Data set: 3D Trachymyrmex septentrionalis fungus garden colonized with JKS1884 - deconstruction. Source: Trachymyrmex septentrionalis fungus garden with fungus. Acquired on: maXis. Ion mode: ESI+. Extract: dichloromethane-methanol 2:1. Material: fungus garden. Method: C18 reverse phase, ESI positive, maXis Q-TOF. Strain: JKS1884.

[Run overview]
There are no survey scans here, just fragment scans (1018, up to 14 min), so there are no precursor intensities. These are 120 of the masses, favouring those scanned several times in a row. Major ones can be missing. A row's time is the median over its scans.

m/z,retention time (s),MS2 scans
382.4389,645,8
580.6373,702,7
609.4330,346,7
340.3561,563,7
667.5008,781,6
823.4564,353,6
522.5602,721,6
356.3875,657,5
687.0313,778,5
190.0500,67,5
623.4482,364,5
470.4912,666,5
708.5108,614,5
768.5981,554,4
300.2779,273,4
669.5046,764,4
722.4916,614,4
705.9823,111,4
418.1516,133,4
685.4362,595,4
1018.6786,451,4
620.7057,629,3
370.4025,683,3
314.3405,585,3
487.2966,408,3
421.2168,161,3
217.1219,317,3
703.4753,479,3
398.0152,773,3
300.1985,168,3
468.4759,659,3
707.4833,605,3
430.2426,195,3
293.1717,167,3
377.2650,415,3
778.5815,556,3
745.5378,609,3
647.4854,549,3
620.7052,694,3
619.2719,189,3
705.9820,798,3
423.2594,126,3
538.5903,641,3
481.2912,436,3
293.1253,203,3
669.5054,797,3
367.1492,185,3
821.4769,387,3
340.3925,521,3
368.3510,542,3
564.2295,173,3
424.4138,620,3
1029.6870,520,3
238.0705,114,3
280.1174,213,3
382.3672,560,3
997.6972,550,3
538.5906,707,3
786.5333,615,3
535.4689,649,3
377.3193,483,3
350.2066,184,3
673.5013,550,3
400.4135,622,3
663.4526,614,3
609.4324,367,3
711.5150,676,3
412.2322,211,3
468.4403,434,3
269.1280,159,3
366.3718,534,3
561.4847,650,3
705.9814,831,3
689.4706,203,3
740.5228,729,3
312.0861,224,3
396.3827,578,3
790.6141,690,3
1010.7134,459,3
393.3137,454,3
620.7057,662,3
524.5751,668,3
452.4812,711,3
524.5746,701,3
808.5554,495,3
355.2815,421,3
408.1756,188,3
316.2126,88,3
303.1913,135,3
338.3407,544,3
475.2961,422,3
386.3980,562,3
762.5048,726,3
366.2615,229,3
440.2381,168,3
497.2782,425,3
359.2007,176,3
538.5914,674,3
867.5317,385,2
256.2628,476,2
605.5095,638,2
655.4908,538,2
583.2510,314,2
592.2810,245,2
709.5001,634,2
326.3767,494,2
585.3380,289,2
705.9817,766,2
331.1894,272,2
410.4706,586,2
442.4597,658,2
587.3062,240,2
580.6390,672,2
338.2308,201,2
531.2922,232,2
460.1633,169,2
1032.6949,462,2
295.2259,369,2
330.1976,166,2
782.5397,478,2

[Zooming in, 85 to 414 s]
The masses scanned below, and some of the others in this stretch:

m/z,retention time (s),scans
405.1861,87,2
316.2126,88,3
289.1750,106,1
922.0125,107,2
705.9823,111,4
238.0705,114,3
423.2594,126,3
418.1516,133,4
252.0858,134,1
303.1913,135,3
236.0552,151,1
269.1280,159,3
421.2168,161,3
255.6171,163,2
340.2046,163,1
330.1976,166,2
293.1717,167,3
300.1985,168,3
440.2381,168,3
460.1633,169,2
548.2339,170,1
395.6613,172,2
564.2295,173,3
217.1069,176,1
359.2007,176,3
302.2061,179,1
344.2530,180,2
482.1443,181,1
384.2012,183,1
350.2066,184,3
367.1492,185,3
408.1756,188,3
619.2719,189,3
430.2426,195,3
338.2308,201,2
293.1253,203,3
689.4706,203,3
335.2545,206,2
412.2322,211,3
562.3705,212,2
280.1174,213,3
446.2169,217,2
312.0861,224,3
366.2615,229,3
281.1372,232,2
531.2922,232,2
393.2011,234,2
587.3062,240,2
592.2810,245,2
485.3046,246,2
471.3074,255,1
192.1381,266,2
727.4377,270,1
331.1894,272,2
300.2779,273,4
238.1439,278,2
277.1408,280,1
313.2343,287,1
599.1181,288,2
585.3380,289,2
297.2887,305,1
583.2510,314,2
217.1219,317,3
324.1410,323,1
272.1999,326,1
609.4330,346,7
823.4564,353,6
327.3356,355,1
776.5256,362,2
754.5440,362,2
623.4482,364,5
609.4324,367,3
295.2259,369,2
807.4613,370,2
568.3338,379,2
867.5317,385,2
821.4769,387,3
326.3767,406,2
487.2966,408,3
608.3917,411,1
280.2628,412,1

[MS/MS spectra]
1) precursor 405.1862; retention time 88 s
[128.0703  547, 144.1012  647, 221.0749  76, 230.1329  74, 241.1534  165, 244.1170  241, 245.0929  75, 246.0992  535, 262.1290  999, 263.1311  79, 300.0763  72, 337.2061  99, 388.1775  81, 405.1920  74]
No confident formula. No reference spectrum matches.

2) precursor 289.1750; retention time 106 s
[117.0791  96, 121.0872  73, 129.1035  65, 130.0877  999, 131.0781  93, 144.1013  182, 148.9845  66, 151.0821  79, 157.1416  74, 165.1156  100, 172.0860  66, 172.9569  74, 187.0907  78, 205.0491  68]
Tentative composition C13H25N2O5+. This scan alone may not settle the call.

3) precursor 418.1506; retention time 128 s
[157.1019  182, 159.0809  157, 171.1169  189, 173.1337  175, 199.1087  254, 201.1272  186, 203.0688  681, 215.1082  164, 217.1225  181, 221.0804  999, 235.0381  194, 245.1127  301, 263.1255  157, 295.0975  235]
Small ions: 173.1337 C13H17+, 171.1169 C13H15+, 157.1019 C12H13+. No confident formula. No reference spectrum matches.

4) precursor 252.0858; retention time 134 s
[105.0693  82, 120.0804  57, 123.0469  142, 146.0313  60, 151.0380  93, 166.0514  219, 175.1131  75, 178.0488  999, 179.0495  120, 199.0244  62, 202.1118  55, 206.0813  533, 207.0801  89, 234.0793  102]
Tentative composition C12H14NO5+. This scan alone may not settle the call.

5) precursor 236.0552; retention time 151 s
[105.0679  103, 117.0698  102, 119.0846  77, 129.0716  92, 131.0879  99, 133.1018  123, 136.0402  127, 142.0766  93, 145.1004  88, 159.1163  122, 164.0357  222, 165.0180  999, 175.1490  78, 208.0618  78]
Tentative composition C11H10NO5+. (p = 0.60).
Peak assignments:
  117.0698 C9H9+
  136.0402 C7H6NO2+
  165.0180 C8H5O4+
  208.0618 C10H10NO4+

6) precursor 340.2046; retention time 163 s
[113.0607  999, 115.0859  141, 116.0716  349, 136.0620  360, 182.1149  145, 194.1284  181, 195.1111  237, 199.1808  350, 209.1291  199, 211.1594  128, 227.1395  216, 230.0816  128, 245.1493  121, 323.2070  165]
Small ions: 116.0716 C5H10NO2+, 115.0859 C5H11N2O+, 113.0607 C6H9O2+. No confident formula. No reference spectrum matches.

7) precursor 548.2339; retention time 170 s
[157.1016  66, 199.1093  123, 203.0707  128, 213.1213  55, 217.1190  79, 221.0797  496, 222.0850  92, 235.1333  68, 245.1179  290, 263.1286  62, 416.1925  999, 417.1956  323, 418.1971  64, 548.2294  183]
Losses from the precursor: C5H8O4 to 416.1925. Small ions: 157.1016 C12H13+. No confident formula. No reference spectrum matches.

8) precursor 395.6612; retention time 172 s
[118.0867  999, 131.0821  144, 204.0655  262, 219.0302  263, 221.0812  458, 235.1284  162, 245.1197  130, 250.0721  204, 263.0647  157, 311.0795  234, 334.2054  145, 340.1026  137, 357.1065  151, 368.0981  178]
Small ions: 118.0867 C5H12NO2+. No confident formula. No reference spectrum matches.

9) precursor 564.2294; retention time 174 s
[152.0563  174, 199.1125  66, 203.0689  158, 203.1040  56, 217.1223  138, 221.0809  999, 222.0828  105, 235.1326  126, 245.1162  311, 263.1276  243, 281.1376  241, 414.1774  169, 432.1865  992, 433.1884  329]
Tentative composition C25H34N5O10+. (p = 0.79).
Peak assignments:
  199.1125 C14H15O+
  203.0689 C10H9N3O2+•
  203.1040 C8H15N2O4+
  217.1223 C14H17O2+
  221.0809 C12H13O4+
  235.1326 C14H19O3+
  245.1162 C13H15N3O2+•
  263.1276 C15H19O4+

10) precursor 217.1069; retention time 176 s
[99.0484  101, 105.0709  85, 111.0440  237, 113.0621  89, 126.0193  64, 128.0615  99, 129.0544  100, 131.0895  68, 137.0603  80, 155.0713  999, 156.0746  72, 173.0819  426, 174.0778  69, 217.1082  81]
Tentative composition C10H17O5+. (p = 0.59).
Peak assignments:
  105.0709 C8H9+
  111.0440 C6H7O2+
  129.0544 C6H9O3+
  137.0603 C8H9O2+
  155.0713 C8H11O3+
  173.0819 C8H13O4+
  217.1082 C10H17O5+ (precursor)

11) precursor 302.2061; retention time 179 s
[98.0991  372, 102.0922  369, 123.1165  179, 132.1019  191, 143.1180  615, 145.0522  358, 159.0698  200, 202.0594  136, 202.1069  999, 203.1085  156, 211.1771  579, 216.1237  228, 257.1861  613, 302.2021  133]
Tentative composition C14H28N3O4+. The call may need more than this one scan. (p = 0.57).
Peak assignments:
  102.0922 C5H12NO+
  123.1165 C9H15+
  132.1019 C6H14NO2+
  143.1180 C7H15N2O+
  145.0522 C9H7NO+•
  202.1069 C9H16NO4+
  216.1237 C10H18NO4+
  257.1861 C13H25N2O3+

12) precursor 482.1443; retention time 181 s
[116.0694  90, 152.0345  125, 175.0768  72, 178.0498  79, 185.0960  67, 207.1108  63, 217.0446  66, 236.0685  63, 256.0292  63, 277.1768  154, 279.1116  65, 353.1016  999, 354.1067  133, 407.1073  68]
Losses from the precursor: C5H7NO3 to 353.1016. No confident formula. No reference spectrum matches.

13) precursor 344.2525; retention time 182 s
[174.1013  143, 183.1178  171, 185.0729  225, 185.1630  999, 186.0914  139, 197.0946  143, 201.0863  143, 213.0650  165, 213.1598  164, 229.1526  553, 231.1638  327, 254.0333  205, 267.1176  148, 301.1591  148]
Tentative composition C17H34N3O4+. This scan alone may not settle the call. Some main peaks are unassigned, so the spectrum may be mixed.

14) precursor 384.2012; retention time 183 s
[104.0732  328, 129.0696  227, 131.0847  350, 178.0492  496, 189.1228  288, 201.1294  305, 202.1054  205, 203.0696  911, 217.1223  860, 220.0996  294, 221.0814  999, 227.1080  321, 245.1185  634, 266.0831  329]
Ion formula C19H30NO7+; adduct and structure open.

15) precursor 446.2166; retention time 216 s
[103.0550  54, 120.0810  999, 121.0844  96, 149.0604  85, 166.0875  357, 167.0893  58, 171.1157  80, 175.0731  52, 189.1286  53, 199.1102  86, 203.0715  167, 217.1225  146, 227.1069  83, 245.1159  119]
Tentative composition C24H32NO7+. (p = 0.75).
Peak assignments:
  103.0550 C8H7+
  120.0810 C8H10N+
  149.0604 C9H9O2+
  166.0875 C9H12NO2+
  189.1286 C13H17O+
  203.0715 C12H11O3+
  217.1225 C14H17O2+
  227.1069 C15H15O2+
Chance of each structure for C24H31NO7 [M+H]+:
  CC(C)C1CCC2(O)COC(=O)C2C1C=C(CO)C(=O)NC(Cc1ccccc1)C(=O)O (in silico), p=0.14
  not listed, p=0.86

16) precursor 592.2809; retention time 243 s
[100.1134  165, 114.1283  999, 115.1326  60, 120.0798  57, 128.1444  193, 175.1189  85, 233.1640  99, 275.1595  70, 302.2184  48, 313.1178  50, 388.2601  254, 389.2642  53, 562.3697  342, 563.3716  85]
Small ions: 128.1444 C8H18N+, 114.1283 C7H16N+. No confident formula. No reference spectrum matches.

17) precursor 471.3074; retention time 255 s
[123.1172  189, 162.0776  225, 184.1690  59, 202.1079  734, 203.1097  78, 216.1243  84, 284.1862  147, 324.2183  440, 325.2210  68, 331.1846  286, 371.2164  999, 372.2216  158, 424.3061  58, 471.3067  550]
Tentative composition C24H43N2O7+. (p = 0.78).
Peak assignments:
  123.1172 C9H15+
  184.1690 C11H22NO+
  202.1079 C9H16NO4+
  216.1243 C10H18NO4+
  284.1862 C15H26NO4+
  324.2183 C18H30NO4+
  371.2164 C18H31N2O6+
  471.3067 C24H43N2O7+ (precursor)

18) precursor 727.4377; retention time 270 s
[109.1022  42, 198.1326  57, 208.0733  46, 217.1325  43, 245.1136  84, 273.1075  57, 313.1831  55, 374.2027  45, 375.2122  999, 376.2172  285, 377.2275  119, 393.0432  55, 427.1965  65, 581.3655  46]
Tentative composition C40H64NaO10+. (p = 0.82).
Peak assignments:
  109.1022 C8H13+
  375.2122 C29H27+
  377.2275 C29H29+
  581.3655 C30H54NaO9+

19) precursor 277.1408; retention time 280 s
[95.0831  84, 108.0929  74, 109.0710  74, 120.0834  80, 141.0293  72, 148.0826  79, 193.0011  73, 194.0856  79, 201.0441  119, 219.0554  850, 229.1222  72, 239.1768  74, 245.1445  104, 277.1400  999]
Ion formula C14H22NaO4+; adduct and structure open. Another ion of the same compound would help confirm this.

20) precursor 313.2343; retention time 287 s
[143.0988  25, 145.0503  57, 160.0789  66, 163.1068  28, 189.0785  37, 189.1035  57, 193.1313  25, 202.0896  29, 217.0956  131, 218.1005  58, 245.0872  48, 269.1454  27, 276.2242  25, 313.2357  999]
No confident formula. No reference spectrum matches.

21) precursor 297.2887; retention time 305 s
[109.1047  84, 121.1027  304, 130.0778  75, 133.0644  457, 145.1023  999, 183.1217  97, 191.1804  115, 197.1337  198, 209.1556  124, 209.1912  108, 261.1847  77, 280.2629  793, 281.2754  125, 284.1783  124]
Tentative composition C18H37N2O+. (p = 0.60).
Peak assignments:
  145.1023 C11H13+
  209.1912 C14H25O+
  280.2629 C18H34NO+
Chance of each structure for C18H36N2O [M+H]+:
  18-aminooctadec-9-enamide, NCCCCCCCCC=CCCCCCCCC(N)=O, p=0.05
  not listed, p=0.95

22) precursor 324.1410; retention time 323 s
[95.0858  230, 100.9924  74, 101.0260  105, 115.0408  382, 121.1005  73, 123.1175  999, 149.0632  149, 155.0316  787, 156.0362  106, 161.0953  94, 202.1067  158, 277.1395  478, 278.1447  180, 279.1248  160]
Likely formula C14H23NO6 ([M+Na]+, ion C14H23NNaO6+). (p = 0.77).
Peak assignments:
  95.0858 C7H11+
  121.1005 C9H13+
  123.1175 C9H15+
  155.0316 C5H8NaO4+
  202.1067 C9H16NO4+

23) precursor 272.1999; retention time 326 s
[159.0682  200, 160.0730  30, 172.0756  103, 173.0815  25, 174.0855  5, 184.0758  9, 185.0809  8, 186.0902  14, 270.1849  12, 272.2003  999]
Tentatively 2-Nonylquinolin-4(1h)-One, CCCCCCCCCc1cc(=O)c2ccccc2[nH]1 (C18H25NO, [M+H]+). (p = 0.65).
Peak assignments:
  159.0682 C10H9NO+•
  172.0756 C11H10NO+
  272.2003 C18H26NO+ (precursor)
Chance of each structure for C18H25NO [M+H]+:
  2-Nonylquinolin-4(1h)-One, CCCCCCCCCc1cc(=O)c2ccccc2[nH]1, p=0.65
  3-methyl-2-octyl-1H-quinolin-4-one, CCCCCCCCc1[nH]c2ccccc2c(=O)c1C, p=0.04
  not listed, p=0.31

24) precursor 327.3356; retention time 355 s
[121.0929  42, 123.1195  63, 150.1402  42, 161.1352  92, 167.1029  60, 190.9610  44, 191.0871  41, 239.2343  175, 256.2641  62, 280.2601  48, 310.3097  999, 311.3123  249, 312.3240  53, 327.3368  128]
Losses from the precursor: NH3 to 310.3097. Ranked ion formulas (unconfirmed): C20H43N2O+, score 0.67. The first would be C20H42N2O as [M+H]+. Assuming C20H43N2O+: assigned product ions: 310.3097 C20H40NO+, 256.2641 C16H34NO+. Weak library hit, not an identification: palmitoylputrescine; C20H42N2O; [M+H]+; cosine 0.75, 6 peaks.

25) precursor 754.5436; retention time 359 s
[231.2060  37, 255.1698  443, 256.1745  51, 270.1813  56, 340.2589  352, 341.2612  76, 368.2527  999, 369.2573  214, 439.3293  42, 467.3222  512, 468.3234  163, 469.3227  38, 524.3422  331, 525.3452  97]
Tentatively Hypocrin NPDG C, CCCCCCCC(=O)NC(C)(C)C(=O)NCC(=O)NC(CC(C)C)C(=O)NC(C)(C)C(=O)NCC(=O)NC(C(=O)NC(CO)CC(C)C)C(C)CC or a related isomer (C38H71N7O8, [M+H]+). (p = 0.52). Likely class: Polypeptides.
Peak assignments:
  255.1698 C13H23N2O3+
  270.1813 C13H24N3O3+
  340.2589 C18H34N3O3+
  524.3422 C21H46N7O8+

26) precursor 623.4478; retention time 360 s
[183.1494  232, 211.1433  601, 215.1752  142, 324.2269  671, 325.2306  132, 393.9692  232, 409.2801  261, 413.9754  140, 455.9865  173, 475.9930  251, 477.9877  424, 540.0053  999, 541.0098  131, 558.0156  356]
Tentative composition C32H59N6O6+.

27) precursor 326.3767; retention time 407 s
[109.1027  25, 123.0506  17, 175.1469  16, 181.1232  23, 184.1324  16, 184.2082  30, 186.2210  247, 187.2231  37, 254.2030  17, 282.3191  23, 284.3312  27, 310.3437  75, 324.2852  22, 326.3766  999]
Tentatively Didecyl-dimethylammonium, CCCCCCCCCC[N+](C)(C)CCCCCCCCCC or a related isomer (C22H48N, [M]+). (p = 0.65). Likely class: Organonitrogen compounds.
Peak assignments:
  186.2210 C12H28N+
  284.3312 C19H42N+
  326.3766 C22H48N+ (precursor)
Chance of each structure for C22H48N [M]+:
  Didecyl-dimethylammonium, CCCCCCCCCC[N+](C)(C)CCCCCCCCCC, p=0.43
  not listed, p=0.57

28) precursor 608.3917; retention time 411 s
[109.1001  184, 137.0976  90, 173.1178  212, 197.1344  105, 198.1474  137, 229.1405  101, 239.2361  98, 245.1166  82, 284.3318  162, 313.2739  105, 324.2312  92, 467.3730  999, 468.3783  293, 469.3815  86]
Probably PE 25:1;O, C30H58NO9P, as [M+H]+. (p = 0.79).
Peak assignments:
  173.1178 C9H17O3+
  239.2361 C16H31O+
  284.3318 C19H42N+
  313.2739 C19H37O3+
  467.3730 C28H51O5+

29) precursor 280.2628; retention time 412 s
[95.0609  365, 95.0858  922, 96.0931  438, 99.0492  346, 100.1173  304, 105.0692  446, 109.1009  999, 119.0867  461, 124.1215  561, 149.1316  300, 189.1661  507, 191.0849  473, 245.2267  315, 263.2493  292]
Ion formula C18H34NO+; adduct and structure open. Some main peaks are unassigned, so the spectrum may be mixed.

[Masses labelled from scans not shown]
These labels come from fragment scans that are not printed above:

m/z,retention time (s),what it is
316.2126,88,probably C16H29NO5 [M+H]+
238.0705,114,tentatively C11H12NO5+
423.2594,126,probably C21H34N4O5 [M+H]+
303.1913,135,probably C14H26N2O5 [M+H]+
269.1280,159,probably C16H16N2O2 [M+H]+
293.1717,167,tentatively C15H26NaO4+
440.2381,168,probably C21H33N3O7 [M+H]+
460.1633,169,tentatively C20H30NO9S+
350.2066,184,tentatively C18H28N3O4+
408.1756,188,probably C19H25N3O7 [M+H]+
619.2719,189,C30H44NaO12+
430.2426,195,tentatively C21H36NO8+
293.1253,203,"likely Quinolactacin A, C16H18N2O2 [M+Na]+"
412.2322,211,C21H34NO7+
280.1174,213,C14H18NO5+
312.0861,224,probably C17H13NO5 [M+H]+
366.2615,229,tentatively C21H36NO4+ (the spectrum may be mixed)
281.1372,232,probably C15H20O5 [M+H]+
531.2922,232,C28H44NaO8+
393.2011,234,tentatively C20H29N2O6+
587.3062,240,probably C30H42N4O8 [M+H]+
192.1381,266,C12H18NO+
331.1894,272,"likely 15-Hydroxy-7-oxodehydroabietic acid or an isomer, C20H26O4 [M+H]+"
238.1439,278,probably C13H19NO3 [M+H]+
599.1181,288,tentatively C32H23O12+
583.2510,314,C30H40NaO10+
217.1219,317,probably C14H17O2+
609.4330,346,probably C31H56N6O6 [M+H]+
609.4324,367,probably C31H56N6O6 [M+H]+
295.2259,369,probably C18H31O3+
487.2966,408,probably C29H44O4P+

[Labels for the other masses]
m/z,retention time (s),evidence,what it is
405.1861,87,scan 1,unknown
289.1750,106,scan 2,tentatively C13H25N2O5+
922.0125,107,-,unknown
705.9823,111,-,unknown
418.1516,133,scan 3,unknown
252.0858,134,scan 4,tentatively C12H14NO5+
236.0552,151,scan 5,tentatively C11H10NO5+
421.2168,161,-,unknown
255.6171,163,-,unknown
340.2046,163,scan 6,unknown
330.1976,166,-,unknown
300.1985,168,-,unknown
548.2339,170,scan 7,unknown
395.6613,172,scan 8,unknown
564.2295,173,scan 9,tentatively C25H34N5O10+
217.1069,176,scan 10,tentatively C10H17O5+
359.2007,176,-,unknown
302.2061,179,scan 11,tentatively C14H28N3O4+
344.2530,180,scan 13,tentatively C17H34N3O4+ (the spectrum may be mixed)
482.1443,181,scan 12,unknown
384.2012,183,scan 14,probably C19H30NO7+
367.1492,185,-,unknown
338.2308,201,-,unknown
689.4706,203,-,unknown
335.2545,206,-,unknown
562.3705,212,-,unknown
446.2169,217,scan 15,tentatively C24H32NO7+
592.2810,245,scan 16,unknown
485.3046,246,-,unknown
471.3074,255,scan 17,tentatively C24H43N2O7+
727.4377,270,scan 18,tentatively C40H64NaO10+
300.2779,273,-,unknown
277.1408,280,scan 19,probably C14H22NaO4+
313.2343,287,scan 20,unknown
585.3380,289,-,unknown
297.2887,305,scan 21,tentatively C18H37N2O+
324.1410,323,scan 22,probably C14H23NO6 [M+Na]+
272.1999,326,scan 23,"tentatively 2-Nonylquinolin-4(1h)-One, C18H25NO [M+H]+"
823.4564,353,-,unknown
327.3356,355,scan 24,unknown
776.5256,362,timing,probably [M+Na]+ of the molecule that gives 754.5440 (tentatively Hypocrin NPDG C or an isomer)
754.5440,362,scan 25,"tentatively Hypocrin NPDG C or an isomer, C38H71N7O8 [M+H]+"
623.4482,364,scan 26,tentatively C32H59N6O6+
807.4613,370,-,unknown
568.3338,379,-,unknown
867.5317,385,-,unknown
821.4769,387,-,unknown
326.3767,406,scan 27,"tentatively Didecyl-dimethylammonium or an isomer, C22H48N [M]+, usually a lab contaminant"
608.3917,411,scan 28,"likely PE 25:1;O, C30H58NO9P [M+H]+"
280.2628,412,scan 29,probably C18H34NO+ (the spectrum may be mixed)

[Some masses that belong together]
- At 362 s, 2 masses probably come from one molecule, tentatively Hypocrin NPDG C or an isomer (C38H71N7O8): 754.5440 [M+H]+ and 776.5256 [M+Na]+.